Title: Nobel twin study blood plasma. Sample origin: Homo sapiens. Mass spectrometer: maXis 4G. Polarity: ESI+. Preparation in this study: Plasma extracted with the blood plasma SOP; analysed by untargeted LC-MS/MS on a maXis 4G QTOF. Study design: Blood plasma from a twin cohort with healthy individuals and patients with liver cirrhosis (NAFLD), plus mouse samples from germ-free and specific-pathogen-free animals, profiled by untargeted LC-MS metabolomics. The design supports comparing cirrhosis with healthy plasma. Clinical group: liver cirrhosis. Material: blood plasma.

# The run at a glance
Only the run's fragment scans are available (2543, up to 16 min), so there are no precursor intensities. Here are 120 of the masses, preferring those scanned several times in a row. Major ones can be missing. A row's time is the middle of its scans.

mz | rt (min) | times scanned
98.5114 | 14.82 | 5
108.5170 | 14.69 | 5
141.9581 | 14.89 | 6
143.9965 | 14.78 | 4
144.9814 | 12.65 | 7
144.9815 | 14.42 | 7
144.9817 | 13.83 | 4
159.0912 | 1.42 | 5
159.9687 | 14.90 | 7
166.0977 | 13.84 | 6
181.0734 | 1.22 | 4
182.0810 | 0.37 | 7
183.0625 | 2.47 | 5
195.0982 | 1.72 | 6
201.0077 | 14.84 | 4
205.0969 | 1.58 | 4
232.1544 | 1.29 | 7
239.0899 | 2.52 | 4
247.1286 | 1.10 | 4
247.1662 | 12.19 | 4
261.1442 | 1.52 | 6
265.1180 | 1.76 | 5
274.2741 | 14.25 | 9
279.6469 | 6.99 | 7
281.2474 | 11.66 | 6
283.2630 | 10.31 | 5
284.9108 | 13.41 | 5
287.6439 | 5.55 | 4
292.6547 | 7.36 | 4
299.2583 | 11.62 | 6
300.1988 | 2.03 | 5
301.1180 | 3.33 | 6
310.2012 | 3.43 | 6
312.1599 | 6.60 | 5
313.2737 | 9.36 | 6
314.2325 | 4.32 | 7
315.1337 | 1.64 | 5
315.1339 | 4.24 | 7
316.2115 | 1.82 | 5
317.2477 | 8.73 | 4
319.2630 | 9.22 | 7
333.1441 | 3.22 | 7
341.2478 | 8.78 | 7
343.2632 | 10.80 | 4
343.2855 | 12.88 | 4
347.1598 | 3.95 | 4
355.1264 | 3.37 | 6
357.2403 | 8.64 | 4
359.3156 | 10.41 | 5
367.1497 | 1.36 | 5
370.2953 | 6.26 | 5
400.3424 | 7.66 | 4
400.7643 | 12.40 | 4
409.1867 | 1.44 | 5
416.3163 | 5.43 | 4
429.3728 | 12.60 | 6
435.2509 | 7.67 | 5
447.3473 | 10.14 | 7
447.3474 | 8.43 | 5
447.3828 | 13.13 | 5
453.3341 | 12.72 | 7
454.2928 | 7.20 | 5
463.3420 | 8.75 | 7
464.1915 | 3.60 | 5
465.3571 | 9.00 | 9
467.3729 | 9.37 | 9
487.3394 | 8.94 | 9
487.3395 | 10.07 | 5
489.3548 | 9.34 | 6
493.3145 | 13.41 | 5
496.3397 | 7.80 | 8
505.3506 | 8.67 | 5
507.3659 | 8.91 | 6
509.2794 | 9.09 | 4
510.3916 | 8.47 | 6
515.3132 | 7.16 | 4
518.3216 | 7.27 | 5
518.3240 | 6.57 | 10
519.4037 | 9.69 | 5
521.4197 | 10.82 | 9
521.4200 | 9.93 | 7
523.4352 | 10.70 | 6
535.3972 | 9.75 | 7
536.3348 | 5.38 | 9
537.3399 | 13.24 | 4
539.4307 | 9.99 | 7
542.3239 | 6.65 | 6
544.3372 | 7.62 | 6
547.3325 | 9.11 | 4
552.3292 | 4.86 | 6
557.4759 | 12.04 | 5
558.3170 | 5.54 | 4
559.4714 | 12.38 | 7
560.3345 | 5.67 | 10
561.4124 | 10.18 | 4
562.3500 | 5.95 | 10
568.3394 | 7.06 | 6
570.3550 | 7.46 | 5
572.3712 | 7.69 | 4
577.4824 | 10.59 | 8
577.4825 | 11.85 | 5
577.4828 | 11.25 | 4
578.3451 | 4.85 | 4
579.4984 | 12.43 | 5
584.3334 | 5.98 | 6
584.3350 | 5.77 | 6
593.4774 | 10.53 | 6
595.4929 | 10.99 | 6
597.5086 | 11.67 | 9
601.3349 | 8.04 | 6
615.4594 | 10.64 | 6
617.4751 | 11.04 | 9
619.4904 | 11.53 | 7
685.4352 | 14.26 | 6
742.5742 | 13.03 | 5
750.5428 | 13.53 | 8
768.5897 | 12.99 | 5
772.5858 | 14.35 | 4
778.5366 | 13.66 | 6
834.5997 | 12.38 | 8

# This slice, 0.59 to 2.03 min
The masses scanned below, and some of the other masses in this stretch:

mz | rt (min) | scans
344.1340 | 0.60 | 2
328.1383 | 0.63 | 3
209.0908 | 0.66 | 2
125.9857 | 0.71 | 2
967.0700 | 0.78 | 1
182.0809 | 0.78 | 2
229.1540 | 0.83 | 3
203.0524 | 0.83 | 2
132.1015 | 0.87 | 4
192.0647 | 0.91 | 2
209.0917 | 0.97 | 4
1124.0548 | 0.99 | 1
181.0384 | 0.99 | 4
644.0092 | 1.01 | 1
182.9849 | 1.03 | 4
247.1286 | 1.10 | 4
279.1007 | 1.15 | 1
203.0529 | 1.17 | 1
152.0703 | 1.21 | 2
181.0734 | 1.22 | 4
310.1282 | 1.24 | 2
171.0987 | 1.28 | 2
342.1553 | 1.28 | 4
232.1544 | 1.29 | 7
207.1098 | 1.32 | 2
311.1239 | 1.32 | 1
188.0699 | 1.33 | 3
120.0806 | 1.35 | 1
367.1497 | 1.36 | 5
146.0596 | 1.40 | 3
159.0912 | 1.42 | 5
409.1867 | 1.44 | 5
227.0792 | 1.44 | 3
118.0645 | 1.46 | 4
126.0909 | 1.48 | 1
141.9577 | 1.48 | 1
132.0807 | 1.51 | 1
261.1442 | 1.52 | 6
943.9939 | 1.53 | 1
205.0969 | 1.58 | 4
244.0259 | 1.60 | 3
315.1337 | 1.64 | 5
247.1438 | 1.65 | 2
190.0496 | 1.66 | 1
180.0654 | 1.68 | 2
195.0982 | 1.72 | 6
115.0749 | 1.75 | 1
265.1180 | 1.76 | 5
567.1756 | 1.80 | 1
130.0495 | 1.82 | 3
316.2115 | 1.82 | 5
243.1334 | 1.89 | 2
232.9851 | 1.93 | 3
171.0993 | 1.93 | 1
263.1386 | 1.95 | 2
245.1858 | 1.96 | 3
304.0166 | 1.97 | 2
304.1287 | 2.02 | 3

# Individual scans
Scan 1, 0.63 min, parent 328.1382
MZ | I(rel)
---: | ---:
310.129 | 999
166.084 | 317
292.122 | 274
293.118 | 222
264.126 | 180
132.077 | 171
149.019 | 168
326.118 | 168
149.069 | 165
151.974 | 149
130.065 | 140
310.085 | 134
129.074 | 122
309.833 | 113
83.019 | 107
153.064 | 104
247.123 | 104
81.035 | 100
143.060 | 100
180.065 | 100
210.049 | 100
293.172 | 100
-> Ion formula C15H22NO7+; adduct and structure open. This scan alone may not settle the call.

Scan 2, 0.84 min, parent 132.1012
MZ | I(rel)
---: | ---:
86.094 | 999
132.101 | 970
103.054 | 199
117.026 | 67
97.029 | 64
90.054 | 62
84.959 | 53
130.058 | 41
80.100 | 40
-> Ion formula C6H14NO2+; adduct and structure open. This scan alone may not settle the call.

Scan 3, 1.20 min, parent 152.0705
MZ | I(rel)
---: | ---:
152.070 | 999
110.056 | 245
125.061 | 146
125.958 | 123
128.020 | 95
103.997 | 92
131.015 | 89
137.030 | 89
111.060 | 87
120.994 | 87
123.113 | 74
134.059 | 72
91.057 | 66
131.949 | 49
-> Ion C8H10NO2+, likely [M+H]+ of C8H9NO2; structure open.

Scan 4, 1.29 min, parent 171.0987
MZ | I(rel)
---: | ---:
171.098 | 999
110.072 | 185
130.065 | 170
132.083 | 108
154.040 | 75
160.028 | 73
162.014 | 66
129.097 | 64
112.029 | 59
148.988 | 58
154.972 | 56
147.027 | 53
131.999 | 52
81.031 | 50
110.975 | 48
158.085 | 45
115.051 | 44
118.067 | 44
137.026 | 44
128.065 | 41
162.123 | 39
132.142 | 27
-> Unknown.

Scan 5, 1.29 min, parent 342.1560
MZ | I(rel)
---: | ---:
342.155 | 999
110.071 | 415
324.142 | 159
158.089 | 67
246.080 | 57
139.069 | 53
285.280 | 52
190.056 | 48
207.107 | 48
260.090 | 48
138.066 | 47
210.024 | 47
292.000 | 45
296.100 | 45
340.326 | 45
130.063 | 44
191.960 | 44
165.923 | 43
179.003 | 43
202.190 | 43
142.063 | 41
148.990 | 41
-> Ion formula probably C17H20N5O3+.

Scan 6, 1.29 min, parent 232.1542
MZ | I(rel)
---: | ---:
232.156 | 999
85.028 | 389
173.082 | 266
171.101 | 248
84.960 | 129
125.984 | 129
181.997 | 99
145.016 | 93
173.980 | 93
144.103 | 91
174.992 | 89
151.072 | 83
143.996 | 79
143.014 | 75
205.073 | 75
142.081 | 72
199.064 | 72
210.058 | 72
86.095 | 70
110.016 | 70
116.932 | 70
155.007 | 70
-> By mass alone: 171.101 C9H15O3+, 85.028 C4H5O2+.

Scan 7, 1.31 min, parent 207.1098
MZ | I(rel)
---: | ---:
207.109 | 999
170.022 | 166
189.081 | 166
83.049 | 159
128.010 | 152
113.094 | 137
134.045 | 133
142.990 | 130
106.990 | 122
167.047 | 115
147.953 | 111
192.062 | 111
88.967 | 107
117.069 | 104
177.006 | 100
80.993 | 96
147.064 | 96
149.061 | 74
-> Ion formula probably C9H16N2NaO2+. This ion alone may not settle the call.

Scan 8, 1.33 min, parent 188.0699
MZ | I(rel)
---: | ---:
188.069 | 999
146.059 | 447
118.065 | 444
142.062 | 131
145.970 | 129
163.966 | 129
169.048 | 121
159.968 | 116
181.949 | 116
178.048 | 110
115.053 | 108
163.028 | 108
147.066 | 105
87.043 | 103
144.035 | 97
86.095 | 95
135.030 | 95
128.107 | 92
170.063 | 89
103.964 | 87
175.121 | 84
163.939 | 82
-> Ion formula probably C11H10NO2+.

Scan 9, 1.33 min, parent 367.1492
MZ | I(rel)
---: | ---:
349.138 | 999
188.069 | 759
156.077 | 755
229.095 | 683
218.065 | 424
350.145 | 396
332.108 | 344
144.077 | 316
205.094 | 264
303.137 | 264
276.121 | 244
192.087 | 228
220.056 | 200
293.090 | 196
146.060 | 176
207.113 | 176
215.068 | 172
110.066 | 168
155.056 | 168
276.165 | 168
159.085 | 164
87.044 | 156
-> Ion formula probably C17H23N2O7+. This scan alone may not settle the call.

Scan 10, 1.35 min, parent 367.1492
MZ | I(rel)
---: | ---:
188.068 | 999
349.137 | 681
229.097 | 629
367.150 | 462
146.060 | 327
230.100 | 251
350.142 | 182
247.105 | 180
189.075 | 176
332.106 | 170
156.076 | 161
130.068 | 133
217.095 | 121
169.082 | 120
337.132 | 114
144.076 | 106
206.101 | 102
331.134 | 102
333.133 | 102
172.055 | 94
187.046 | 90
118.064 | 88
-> Ion formula probably C17H23N2O7+. Confidence 0.64.
Peak formulas, by exact mass:
118.064 C8H8N+
146.060 C9H8NO+
169.082 C4H13N2O5+ loss of C13H10O2
189.075 C8H13O5+ loss of C9H10N2O2
206.101 C8H16NO5+ loss of C9H7NO2
217.095 C12H13N2O2+ loss of C5H10O5
229.097 C13H13N2O2+ loss of C4H10O5
349.137 C17H21N2O6+ loss of H2O
367.150 precursor

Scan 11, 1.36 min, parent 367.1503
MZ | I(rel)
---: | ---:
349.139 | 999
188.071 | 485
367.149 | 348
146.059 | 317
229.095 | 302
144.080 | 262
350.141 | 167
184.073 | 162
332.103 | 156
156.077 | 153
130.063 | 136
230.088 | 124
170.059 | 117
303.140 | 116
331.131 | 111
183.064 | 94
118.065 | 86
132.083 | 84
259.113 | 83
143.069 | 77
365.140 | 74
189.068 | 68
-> Ion C17H23N2O7+, likely [M+H]+ of C17H22N2O7; structure open. Confidence 0.75.
Structure candidates for C17H22N2O7 [M+H]+, most likely first:
0.15 1-beta-D-Glucopyranosyl-L-tryptophan, NC(Cc1cn(C2OC(CO)C(O)C(O)C2O)c2ccccc12)C(=O)O
0.05 O=C(O)C(Cc1c[nH]c2ccccc12)NCC(=O)C(O)C(O)C(O)CO
0.04 N-(1-Deoxy-1-fructosyl)tryptophan, O=C(O)C(Cc1c[nH]c2ccccc12)NCC1(O)OC(CO)C(O)C1O
0.76 not listed
Peak formulas, by exact mass:
118.065 C8H8N+
143.069 C7H11O3+
144.080 C10H10N+
146.059 C9H8NO+
170.059 C11H8NO+ loss of C6H15NO6
183.064 C9H11O4+ loss of C8H12N2O3
188.071 C11H10NO2+ loss of C6H13NO5
229.095 C13H13N2O2+ loss of C4H10O5
230.088 C9H14N2O5+•
349.139 C17H21N2O6+ loss of H2O
367.149 precursor

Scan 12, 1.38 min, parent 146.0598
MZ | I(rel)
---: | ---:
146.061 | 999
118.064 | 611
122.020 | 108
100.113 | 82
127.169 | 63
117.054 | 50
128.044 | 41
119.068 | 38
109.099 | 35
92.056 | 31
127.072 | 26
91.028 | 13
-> Mass differences fit CO to 118.064. By mass alone: 118.064 C8H8N+. Candidate ion formulas, none certain: C9H8NO+ 0.46.

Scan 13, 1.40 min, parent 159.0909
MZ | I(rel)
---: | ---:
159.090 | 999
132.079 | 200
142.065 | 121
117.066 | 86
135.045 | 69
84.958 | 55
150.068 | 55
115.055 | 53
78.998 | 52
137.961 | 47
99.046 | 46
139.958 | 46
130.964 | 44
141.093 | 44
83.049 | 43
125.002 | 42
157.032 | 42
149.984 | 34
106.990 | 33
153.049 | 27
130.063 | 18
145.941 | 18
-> Ion formula C10H11N2+; adduct and structure open. This scan alone may not settle the call.

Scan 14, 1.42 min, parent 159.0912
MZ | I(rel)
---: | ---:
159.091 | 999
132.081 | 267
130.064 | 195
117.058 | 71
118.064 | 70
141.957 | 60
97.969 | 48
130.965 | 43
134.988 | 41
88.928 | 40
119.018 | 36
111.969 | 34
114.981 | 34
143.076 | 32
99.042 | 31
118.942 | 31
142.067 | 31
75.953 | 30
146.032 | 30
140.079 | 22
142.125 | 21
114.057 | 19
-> Ion C10H11N2+, likely [M+H]+ of C10H10N2; structure open.

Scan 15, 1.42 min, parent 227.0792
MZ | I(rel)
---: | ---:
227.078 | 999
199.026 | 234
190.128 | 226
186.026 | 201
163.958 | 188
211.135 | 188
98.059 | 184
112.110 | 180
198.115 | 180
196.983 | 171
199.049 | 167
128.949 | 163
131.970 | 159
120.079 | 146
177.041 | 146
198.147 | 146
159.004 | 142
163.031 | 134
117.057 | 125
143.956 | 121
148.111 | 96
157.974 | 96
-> Ion formula probably C11H12N2NaO2+. This ion alone may not settle the call. Much of the strong signal is not assigned to this ion.

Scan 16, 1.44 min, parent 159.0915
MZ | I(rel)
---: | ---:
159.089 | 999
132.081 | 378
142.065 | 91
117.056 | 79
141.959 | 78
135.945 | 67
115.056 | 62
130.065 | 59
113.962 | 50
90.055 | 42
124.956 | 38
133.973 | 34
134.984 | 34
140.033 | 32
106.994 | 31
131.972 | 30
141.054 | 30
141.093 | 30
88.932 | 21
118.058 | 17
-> Mass differences fit NH3 to 142.065, HCN to 132.081. By mass alone: 142.065 C10H8N+.

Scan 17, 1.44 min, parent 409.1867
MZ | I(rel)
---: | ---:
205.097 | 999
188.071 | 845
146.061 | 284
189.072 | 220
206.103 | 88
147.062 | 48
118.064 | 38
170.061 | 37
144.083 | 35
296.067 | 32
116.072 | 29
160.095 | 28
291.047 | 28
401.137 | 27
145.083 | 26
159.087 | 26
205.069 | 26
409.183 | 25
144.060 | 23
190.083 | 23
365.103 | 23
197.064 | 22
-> Ion formula C22H25N4O4+; adduct and structure open. This scan alone may not settle the call. Confidence 0.95.
Peak formulas, by exact mass:
188.071 C11H10NO2+
205.097 C11H13N2O2+
409.183 precursor

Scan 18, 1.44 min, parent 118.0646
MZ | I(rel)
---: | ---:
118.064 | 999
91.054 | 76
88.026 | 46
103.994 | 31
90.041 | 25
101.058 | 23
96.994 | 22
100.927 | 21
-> Ion formula C8H8N+; adduct and structure open. This scan alone may not settle the call.

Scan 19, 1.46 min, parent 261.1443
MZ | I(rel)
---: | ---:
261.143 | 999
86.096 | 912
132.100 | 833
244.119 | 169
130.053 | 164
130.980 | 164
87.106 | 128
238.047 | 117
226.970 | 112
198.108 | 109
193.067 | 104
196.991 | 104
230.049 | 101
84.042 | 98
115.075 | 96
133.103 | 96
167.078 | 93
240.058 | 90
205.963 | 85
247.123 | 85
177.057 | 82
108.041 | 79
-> [M+H]+ of C11H20N2O5; a weak lead is gamma-Glutamylleucine, CC(C)CC(NC(=O)CCC(N)C(=O)O)C(=O)O or something close to it.

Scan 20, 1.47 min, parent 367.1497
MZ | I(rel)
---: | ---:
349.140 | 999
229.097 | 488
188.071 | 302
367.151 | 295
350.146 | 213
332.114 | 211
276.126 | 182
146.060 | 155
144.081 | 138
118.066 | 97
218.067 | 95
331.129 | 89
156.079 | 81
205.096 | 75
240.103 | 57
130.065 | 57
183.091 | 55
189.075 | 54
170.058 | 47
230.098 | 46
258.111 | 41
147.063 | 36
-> Ion formula C17H23N2O7+; adduct and structure open.

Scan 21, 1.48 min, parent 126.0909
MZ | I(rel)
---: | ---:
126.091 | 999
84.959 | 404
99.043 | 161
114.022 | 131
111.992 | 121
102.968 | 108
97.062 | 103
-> Ion formula probably C7H12NO+. This scan alone may not settle the call.

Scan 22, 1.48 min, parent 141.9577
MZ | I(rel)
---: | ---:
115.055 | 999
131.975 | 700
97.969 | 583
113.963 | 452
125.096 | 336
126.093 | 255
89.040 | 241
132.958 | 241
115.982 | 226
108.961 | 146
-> Mass differences fit CO to 113.963, CO2 to 97.969.

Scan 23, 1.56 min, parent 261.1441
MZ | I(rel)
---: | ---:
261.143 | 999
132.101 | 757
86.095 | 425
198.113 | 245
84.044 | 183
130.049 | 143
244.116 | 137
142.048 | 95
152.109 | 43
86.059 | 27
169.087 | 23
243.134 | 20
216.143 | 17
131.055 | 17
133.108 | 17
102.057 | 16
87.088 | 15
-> [M+H]+, C11H20N2O5, CC(C)CC(N=C(O)CCC(N)C(=O)O)C(=O)O, gamma-Glutamylleucine [level 2] Regioisomers cannot be ruled out by MS2. Belongs to Organic acids and derivatives / Carboxylic acids and derivatives.
Peak formulas, by exact mass:
84.044 C4H6NO+ loss of C7H15NO4
86.059 C4H8NO+ loss of C7H13NO4
86.095 C5H12N+ loss of C6H9NO5
130.049 C5H8NO3+ loss of C6H13NO2
132.101 C6H14NO2+ loss of C5H7NO3
244.116 C11H18NO5+ loss of NH3
261.143 precursor

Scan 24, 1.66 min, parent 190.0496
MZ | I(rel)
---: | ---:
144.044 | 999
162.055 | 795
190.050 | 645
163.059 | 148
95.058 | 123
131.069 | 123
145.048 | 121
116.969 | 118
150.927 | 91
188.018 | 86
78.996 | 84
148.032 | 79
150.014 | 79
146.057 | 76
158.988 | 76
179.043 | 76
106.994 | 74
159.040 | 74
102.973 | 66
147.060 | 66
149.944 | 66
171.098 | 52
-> Ion C10H8NO3+, likely [M+H]+ of C10H7NO3; structure open.

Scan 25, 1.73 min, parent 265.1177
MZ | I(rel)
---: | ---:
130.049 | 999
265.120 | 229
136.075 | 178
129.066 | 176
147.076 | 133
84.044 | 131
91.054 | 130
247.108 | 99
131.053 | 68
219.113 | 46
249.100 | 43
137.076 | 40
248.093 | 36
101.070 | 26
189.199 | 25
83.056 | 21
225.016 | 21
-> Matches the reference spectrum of Phenylacetylglutamine. Formula C13H16N2O4, ion [M+H]+, structure N=C(O)CCC(N=C(O)Cc1ccccc1)C(=O)O. Compound class: Organic acids and derivatives / Carboxylic acids and derivatives.
Peak formulas, by exact mass:
84.044 C4H6NO+ loss of C9H11NO3
91.054 C7H7+ benzyl/tropylium
101.070 C4H9N2O+ loss of C9H8O3
129.066 C5H9N2O2+ loss of C8H8O2
130.049 C5H8NO3+ loss of C8H9NO
136.075 C8H10NO+ loss of C5H7NO3
147.076 C5H11N2O3+ loss of C8H6O
219.113 C12H15N2O2+ loss of CH2O2
247.108 C13H15N2O3+ loss of H2O
265.120 precursor

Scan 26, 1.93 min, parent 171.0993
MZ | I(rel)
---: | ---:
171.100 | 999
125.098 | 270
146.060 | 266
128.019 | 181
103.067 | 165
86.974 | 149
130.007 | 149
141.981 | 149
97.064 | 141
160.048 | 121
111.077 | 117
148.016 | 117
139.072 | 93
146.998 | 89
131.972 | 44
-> Mass differences fit CH4O to 139.072, C2H4O2 to 111.077.

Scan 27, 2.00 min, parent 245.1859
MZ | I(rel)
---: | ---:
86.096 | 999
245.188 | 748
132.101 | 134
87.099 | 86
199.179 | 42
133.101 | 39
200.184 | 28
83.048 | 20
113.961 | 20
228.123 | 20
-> [M+H]+ of Leucylleucine (C12H24N2O3); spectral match. C(C)(C)CC(NC(=O)C(N)CC(C)C)C(=O)O The spectrum does not separate it from H-Leu-Ile-OH (CCC(C)C(NC(=O)C(N)CC(C)C)C(=O)O). (Carboxylic acids and derivatives).
Peak formulas, by exact mass:
86.096 C5H12N+ loss of C7H13NO3
132.101 C6H14NO2+ loss of C6H11NO
199.179 C11H23N2O+ loss of CH2O2
245.188 precursor

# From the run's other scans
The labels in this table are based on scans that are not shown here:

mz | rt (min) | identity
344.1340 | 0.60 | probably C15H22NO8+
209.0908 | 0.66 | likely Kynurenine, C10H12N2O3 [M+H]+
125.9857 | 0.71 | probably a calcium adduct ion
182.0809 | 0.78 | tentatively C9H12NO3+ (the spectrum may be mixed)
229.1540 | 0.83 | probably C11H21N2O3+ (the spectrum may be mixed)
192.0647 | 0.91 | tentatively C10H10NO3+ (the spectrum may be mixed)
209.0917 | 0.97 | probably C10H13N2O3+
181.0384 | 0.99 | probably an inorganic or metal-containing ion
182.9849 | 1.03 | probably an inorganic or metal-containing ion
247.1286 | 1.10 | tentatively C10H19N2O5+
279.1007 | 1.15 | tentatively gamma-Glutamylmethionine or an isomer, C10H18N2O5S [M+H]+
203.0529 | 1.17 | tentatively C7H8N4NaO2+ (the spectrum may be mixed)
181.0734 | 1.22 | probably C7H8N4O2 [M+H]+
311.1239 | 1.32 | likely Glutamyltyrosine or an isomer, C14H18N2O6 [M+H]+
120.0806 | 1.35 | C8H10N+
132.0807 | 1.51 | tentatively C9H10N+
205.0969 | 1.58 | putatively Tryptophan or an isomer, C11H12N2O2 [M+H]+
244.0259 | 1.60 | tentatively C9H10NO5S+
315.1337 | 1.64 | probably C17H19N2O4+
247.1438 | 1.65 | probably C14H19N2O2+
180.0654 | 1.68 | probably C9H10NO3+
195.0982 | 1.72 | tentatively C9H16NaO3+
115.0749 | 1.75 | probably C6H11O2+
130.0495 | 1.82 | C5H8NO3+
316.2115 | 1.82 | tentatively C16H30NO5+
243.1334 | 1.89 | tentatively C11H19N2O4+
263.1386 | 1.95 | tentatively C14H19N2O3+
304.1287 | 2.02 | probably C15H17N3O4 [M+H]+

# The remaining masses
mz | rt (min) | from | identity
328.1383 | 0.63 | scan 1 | probably C15H22NO7+
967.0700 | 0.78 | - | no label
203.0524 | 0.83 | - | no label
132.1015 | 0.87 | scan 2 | probably C6H14NO2+
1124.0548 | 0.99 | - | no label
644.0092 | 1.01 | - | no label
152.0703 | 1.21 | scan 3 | probably C8H9NO2 [M+H]+
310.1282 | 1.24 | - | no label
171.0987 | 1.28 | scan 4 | no label
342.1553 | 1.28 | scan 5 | tentatively C17H20N5O3+
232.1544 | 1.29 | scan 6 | no label
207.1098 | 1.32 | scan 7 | tentatively C9H16N2NaO2+
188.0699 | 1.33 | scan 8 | tentatively C11H10NO2+
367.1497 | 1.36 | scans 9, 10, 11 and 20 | probably C17H22N2O7 [M+H]+
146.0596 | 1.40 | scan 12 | no label
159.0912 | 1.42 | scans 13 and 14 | probably C10H10N2 [M+H]+
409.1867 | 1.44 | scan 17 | probably C22H25N4O4+
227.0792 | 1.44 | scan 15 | tentatively C11H12N2NaO2+ (the spectrum may be mixed)
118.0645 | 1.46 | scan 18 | probably C8H8N+
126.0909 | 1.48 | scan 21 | tentatively C7H12NO+
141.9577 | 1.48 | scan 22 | no label
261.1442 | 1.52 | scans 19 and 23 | putatively gamma-Glutamylleucine or an isomer, C11H20N2O5 [M+H]+
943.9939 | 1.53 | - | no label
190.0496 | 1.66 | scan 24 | probably C10H7NO3 [M+H]+
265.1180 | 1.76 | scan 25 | putatively Phenylacetylglutamine, C13H16N2O4 [M+H]+
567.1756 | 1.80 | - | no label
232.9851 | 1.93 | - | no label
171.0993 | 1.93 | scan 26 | no label
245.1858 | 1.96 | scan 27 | putatively Leucylleucine or an isomer, C12H24N2O3 [M+H]+
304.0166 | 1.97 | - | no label